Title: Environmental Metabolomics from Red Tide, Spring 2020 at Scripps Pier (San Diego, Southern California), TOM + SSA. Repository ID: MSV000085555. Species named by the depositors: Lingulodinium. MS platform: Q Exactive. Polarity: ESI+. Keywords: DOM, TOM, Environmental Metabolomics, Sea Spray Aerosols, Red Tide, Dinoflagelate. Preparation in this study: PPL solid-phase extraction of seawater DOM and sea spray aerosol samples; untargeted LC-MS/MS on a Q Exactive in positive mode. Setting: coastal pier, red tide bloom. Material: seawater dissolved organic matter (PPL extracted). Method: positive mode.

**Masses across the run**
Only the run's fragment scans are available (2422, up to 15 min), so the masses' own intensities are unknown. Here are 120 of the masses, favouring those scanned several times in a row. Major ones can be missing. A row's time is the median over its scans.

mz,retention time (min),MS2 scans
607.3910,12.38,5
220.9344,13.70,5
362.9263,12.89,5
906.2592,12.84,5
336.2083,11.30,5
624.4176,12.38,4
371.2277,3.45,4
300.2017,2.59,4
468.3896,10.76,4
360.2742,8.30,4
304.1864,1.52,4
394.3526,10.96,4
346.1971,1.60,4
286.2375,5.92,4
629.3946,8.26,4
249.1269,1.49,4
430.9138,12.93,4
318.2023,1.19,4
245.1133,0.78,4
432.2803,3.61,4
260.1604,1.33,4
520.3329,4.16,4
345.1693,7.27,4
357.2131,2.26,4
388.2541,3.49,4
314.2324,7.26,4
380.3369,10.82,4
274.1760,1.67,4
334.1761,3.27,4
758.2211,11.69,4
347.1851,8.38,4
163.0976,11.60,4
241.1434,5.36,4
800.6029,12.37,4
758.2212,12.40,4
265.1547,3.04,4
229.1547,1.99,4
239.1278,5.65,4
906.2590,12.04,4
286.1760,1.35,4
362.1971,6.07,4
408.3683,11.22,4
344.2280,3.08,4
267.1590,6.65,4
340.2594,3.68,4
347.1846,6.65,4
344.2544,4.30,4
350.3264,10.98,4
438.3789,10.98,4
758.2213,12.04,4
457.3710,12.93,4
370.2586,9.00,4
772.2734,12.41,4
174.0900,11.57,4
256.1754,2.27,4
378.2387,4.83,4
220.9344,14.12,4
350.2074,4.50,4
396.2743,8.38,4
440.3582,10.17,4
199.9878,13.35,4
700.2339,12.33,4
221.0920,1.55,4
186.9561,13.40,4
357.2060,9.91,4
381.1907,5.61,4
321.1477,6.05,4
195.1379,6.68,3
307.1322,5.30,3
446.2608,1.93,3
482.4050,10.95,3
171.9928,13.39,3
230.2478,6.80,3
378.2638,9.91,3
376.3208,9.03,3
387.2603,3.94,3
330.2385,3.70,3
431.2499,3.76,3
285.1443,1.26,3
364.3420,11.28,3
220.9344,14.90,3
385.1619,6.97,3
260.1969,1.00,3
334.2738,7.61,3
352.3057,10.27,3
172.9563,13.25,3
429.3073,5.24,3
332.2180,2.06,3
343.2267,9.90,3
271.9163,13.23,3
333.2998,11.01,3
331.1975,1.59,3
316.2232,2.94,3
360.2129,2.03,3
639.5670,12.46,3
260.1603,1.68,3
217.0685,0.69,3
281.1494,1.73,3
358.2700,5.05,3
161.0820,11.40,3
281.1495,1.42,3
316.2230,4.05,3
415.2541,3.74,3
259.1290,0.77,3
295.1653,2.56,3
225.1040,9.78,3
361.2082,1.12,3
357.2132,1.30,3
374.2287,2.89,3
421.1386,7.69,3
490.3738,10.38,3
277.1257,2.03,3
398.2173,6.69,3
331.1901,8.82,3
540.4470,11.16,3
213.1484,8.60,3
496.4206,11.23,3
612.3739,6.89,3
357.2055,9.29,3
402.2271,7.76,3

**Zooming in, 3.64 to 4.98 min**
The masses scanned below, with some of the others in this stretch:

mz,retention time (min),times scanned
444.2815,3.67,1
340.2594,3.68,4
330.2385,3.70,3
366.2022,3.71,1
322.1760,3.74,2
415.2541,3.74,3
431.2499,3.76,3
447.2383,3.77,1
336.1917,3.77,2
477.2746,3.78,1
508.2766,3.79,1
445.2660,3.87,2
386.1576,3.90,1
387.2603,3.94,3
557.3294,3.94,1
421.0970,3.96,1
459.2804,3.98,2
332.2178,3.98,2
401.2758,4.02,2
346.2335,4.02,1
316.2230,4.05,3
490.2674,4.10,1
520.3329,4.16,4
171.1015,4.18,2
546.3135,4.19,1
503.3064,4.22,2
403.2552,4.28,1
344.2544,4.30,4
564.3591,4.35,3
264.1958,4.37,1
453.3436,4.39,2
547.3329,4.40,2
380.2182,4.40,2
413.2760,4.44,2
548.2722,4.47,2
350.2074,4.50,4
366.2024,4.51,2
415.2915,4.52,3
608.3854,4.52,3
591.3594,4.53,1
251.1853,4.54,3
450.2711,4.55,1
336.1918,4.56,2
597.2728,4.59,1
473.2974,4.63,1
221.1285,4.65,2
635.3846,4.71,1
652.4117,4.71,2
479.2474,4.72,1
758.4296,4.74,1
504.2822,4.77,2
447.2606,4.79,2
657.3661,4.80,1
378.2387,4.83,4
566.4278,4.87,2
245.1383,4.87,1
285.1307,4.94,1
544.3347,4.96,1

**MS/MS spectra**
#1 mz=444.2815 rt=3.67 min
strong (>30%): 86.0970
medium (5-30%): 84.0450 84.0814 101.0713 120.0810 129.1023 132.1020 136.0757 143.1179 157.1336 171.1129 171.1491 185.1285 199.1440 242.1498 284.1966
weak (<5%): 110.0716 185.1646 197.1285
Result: Fragment formulas: 242.1498 C11H20N3O3+, 143.1179 C7H15N2O+, 129.1023 C6H13N2O+, 86.0970 C5H12N+. Likely formula C20H37N5O6 ([M+H]+, ion C20H38N5O6+).

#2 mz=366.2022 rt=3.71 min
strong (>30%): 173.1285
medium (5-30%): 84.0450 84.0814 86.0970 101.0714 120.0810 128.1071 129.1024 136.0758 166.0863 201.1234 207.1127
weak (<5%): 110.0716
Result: Fragment formulas: 201.1234 C9H17N2O3+, 173.1285 C8H17N2O2+, 136.0758 C8H10NO+, 120.0810 C8H10N+, 101.0714 C4H9N2O+, 86.0970 C5H12N+. Likely formula C18H27N3O5 ([M+H]+, ion C18H28N3O5+). Likely class: Polypeptides.
Structure candidates for C18H27N3O5 [M+H]+, most likely first:
- Thr-Val-Phe, CC(C)C(NC(=O)C(N)C(C)O)C(=O)NC(Cc1ccccc1)C(=O)O: 0.53
- other: 0.47

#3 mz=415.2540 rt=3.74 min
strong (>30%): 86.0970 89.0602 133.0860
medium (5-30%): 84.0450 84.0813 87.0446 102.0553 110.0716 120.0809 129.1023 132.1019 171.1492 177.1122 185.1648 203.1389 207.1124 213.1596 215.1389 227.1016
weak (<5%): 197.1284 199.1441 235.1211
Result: Fragments with one fitting formula: 133.0860 C6H13O3+, 132.1019 C6H14NO2+, 89.0602 C4H9O2+, 86.0970 C5H12N+, 84.0813 C5H10N+. Commonly read as 133.0860 (polyethylene glycol unit), 89.0602 (polyethylene glycol unit), 86.0970 (leucine or isoleucine immonium), though other structures fit. No confident formula. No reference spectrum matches.

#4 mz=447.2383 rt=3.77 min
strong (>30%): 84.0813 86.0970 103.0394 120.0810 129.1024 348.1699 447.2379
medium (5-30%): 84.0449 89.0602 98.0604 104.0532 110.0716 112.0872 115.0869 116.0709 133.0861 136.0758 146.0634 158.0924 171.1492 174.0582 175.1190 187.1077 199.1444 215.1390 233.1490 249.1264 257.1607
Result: Peaks explained: 348.1699 C13H26N5O4S+, 129.1024 C6H13N2O+, 86.0970 C5H12N+, 84.0813 C5H10N+. Likely formula C18H34N6O5S ([M+H]+, ion C18H35N6O5S+).

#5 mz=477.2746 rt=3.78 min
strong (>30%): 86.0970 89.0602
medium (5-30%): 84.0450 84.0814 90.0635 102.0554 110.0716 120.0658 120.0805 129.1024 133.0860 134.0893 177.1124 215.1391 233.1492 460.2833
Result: Fragments with one fitting formula: 133.0860 C6H13O3+, 120.0658 C4H10NO3+, 110.0716 C5H8N3+, 89.0602 C4H9O2+, 86.0970 C5H12N+. Commonly read as 133.0860 (polyethylene glycol unit), 110.0716 (histidine immonium), 89.0602 (polyethylene glycol unit), though other structures fit. No confident formula. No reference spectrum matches.

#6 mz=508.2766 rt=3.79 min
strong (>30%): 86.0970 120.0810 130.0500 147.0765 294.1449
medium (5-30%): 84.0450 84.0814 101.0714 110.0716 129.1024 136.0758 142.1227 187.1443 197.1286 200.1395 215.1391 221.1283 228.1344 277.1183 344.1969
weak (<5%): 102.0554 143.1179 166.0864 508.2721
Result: Assigned ions: 120.0810 C8H10N+, 86.0970 C5H12N+. Likely formula C24H37N5O7 ([M+H]+, ion C24H38N5O7+). Likely class: Polypeptides.

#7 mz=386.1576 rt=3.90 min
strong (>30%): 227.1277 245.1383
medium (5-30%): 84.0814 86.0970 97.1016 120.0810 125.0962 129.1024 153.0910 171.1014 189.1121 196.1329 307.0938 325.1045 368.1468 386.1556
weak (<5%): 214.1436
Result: Neutral losses: C2H8NO4P to 245.1383. Fragments: 325.1045 C12H22O8P+, 245.1383 C12H21O5+, 227.1277 C12H19O4+, 125.0962 C8H13O+. A weak lead: LPE 9:1;O2, C14H28NO9P, [M+H]+.

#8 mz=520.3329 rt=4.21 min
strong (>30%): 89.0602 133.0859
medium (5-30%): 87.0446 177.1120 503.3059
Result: Peaks explained: 503.3059 C22H47O12+, 177.1120 C8H17O4+, 133.0859 C6H13O3+, 89.0602 C4H9O2+, 87.0446 C4H7O2+. [M+NH4]+ of undecaethylene glycol (C22H46O12); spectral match. OCCOCCOCCOCCOCCOCCOCCOCCOCCOCCOCCO. (Organic oxygen compounds / Organooxygen compounds)

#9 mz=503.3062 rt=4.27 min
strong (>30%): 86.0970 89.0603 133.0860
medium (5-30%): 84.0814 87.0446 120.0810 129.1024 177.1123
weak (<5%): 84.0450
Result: Elutes with scan 8, and the two masses fit one molecule, C22H46O12, as [M+NH4]+ there and [M+H]+ here. Without that clue: Fragments with one fitting formula: 133.0860 C6H13O3+, 129.1024 C6H13N2O+, 89.0603 C4H9O2+, 87.0446 C4H7O2+, 86.0970 C5H12N+. Commonly read as 133.0860 (polyethylene glycol unit), 89.0603 (polyethylene glycol unit), 86.0970 (leucine or isoleucine immonium), though other structures fit. No confident formula. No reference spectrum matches.

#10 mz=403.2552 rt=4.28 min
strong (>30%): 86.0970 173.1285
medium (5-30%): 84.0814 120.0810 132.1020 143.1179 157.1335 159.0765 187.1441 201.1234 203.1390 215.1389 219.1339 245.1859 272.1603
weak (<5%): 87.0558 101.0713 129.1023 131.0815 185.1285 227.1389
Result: Assigned product ions: 201.1234 C9H17N2O3+, 187.1441 C9H19N2O2+, 173.1285 C8H17N2O2+, 86.0970 C5H12N+. Tentative composition C18H35N4O6+.

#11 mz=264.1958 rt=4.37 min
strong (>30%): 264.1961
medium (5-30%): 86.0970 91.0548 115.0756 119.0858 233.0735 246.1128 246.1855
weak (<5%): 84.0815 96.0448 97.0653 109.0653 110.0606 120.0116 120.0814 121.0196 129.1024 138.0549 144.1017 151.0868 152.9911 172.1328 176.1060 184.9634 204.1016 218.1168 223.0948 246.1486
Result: Neutral losses: H2O to 246.1855. Assigned ions: 119.0858 C9H11+, 115.0756 C6H11O2+, 91.0548 C7H7+, 86.0970 C5H12N+. Likely formula C16H25NO2 ([M+H]+, ion C16H26NO2+).

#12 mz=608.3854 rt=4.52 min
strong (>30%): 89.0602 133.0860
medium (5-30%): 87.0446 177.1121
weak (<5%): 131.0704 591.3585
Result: Peaks explained: 177.1121 C8H17O4+, 133.0860 C6H13O3+, 89.0602 C4H9O2+. Level 3: C26H54O14 | [M+NH4]+ | HO-PEG13-OH or isomer | OCCOCCOCCOCCOCCOCCOCCOCCOCCOCCOCCOCCOCCO

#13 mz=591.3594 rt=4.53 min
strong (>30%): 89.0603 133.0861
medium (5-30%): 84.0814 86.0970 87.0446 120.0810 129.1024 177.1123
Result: Appears at about the same time as scan 12, and together they fit one molecule, C26H54O14, as [M+NH4]+ there and [M+H]+ here. Going by this scan only: Fragments with one fitting formula: 133.0861 C6H13O3+, 129.1024 C6H13N2O+, 89.0603 C4H9O2+, 87.0446 C4H7O2+, 86.0970 C5H12N+. Commonly read as 133.0861 (polyethylene glycol unit), 89.0603 (polyethylene glycol unit), 86.0970 (leucine or isoleucine immonium), though other structures fit. No confident formula. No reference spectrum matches.

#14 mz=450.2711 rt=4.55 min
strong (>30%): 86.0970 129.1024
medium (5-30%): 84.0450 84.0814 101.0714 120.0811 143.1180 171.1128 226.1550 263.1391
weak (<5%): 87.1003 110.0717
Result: Fragments: 263.1391 C14H19N2O3+, 226.1550 C11H20N3O2+, 129.1024 C6H13N2O+, 120.0811 C8H10N+, 86.0970 C5H12N+, 84.0814 C5H10N+. Tentative composition C22H36N5O5+.

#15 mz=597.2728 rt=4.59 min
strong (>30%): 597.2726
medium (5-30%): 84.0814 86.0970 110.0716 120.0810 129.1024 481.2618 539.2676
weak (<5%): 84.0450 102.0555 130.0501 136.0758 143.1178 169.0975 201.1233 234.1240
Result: Fragments with one fitting formula: 129.1024 C6H13N2O+, 120.0810 C8H10N+, 110.0716 C5H8N3+, 86.0970 C5H12N+, 84.0814 C5H10N+. Commonly read as 120.0810 (phenylalanine immonium), 110.0716 (histidine immonium), 86.0970 (leucine or isoleucine immonium), though other structures fit. No confident formula. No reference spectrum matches.

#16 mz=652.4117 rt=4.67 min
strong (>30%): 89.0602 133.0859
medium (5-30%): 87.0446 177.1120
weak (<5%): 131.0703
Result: Peaks explained: 177.1120 C8H17O4+, 133.0859 C6H13O3+, 89.0602 C4H9O2+, 87.0446 C4H7O2+. Level 3: C28H58O15 | [M+NH4]+ | HO-PEG14-OH or isomer | OCCOCCOCCOCCOCCOCCOCCOCCOCCOCCOCCOCCOCCOCCO

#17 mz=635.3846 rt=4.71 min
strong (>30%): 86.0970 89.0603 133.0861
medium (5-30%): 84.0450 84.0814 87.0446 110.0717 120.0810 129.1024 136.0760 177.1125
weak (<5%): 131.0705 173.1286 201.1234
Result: Elutes with scan 16, and the two masses fit one molecule, C28H58O15, as [M+NH4]+ there and [M+H]+ here. Without that clue: Fragments with one fitting formula: 133.0861 C6H13O3+, 120.0810 C8H10N+, 89.0603 C4H9O2+, 87.0446 C4H7O2+, 86.0970 C5H12N+. Commonly read as 133.0861 (polyethylene glycol unit), 120.0810 (phenylalanine immonium), 89.0603 (polyethylene glycol unit), though other structures fit. No confident formula. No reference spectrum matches.

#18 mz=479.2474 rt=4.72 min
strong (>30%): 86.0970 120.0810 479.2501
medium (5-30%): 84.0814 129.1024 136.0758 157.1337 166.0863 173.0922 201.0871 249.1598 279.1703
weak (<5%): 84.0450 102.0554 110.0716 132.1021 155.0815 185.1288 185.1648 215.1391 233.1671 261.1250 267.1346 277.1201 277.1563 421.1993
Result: Tentative composition C21H36N4NaO7+. This ion alone may not settle the call.

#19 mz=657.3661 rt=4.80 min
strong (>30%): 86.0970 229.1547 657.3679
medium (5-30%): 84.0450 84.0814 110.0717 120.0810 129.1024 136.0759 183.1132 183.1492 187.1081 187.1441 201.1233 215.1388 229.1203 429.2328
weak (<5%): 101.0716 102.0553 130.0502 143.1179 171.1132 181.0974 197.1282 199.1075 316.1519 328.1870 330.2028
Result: Fragments with one fitting formula: 136.0759 C8H10NO+, 129.1024 C6H13N2O+, 120.0810 C8H10N+, 86.0970 C5H12N+, 84.0814 C5H10N+. Commonly read as 136.0759 (tyrosine immonium), 120.0810 (phenylalanine immonium), 86.0970 (leucine or isoleucine immonium), though other structures fit. No confident formula. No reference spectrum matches.

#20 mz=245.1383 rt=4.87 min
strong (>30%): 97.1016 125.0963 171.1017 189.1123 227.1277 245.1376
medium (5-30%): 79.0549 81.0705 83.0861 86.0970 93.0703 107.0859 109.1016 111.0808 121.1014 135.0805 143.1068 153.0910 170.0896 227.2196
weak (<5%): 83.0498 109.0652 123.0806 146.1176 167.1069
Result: Neutral losses: H2O to 227.1277, C6H10O5 to 83.0861. Fragments with one fitting formula: 171.1017 C9H15O3+, 125.0963 C8H13O+, 107.0859 C8H11+, 97.1016 C7H13+, 86.0970 C5H12N+. Commonly read as 86.0970 (leucine or isoleucine immonium), though other structures fit. No confident formula. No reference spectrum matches.

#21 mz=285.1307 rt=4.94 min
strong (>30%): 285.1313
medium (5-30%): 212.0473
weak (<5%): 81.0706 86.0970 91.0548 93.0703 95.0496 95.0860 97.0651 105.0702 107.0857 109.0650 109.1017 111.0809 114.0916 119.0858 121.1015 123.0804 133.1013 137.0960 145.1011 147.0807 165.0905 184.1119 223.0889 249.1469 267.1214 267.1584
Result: Fragments with one fitting formula: 133.1013 C10H13+, 119.0858 C9H11+, 109.1017 C8H13+, 107.0857 C8H11+, 95.0496 C6H7O+. No confident formula. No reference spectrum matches.

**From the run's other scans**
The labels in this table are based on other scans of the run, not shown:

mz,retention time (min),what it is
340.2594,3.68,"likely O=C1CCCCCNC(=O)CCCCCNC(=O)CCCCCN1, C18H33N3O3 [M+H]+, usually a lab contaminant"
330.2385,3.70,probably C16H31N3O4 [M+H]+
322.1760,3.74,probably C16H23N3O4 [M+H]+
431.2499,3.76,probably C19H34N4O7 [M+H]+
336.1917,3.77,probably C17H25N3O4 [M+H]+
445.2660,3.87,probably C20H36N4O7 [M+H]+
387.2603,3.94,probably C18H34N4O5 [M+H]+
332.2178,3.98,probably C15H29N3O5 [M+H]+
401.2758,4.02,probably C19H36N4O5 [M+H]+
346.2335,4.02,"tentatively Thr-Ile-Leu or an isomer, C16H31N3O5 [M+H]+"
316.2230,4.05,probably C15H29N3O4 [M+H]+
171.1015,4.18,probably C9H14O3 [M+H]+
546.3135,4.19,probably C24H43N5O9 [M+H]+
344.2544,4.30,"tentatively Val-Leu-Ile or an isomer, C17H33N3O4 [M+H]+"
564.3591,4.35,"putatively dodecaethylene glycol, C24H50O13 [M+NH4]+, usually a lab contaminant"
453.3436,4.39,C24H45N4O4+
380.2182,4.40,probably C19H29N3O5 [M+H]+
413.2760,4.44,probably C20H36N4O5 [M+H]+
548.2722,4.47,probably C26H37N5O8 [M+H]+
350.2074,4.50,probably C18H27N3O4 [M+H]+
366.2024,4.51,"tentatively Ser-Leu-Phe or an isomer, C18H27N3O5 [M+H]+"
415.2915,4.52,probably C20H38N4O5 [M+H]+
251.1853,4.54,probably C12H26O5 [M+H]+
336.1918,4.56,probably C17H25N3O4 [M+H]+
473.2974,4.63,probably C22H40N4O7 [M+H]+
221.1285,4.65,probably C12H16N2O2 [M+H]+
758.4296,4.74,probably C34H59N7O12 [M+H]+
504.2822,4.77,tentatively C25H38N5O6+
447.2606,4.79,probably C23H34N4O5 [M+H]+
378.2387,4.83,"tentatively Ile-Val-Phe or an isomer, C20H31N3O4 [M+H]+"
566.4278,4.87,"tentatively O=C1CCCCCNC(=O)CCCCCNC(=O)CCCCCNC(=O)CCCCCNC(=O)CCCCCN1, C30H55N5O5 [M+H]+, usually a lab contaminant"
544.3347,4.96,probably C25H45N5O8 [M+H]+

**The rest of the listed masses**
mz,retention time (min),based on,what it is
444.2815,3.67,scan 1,probably C20H37N5O6 [M+H]+
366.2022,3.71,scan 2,probably C18H27N3O5 [M+H]+
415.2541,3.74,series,"likely an ethoxylated polymer, in a series 44.026 Da apart in neutral mass"
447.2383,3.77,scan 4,probably C18H34N6O5S [M+H]+
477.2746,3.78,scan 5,unknown
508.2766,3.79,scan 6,probably C24H37N5O7 [M+H]+
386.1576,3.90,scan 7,"tentatively LPE 9:1;O2, C14H28NO9P [M+H]+"
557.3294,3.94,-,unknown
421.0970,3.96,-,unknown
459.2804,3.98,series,"likely an ethoxylated polymer, in a series 44.026 Da apart in neutral mass"
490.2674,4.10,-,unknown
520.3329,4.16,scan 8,"putatively undecaethylene glycol, C22H46O12 [M+NH4]+, usually a lab contaminant"
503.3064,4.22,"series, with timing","probably [M+H]+ of the molecule that gives 520.3329 (putatively undecaethylene glycol), usually a lab contaminant"
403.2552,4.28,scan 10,tentatively C18H35N4O6+
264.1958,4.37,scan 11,probably C16H25NO2 [M+H]+
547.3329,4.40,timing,"probably [M+H]+ of the molecule that gives 564.3591 (putatively dodecaethylene glycol), usually a lab contaminant"
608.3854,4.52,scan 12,"tentatively HO-PEG13-OH or an isomer, C26H54O14 [M+NH4]+, usually a lab contaminant"
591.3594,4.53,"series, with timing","probably [M+H]+ of the molecule that gives 608.3854 (tentatively HO-PEG13-OH or an isomer), usually a lab contaminant"
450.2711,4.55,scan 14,tentatively C22H36N5O5+
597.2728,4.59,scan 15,unknown
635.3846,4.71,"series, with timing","probably [M+H]+ of the molecule that gives 652.4117 (tentatively HO-PEG14-OH or an isomer), usually a lab contaminant"
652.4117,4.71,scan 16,"tentatively HO-PEG14-OH or an isomer, C28H58O15 [M+NH4]+, usually a lab contaminant"
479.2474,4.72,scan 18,tentatively C21H36N4NaO7+
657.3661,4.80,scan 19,unknown
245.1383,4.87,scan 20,unknown
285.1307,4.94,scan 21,unknown

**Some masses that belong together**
- At 4.16 min, 2 masses probably come from one molecule, putatively undecaethylene glycol (C22H46O12), usually a lab contaminant: 520.3329 [M+NH4]+ and 503.3064 [M+H]+.
- At 4.35 min, 2 masses probably come from one molecule, putatively dodecaethylene glycol (C24H50O13), usually a lab contaminant: 564.3591 [M+NH4]+ and 547.3329 [M+H]+.
- At 4.52 min, 2 masses probably come from one molecule, tentatively HO-PEG13-OH or an isomer (C26H54O14), usually a lab contaminant: 608.3854 [M+NH4]+ and 591.3594 [M+H]+.
- At 4.71 min, 2 masses probably come from one molecule, tentatively HO-PEG14-OH or an isomer (C28H58O15), usually a lab contaminant: 652.4117 [M+NH4]+ and 635.3846 [M+H]+.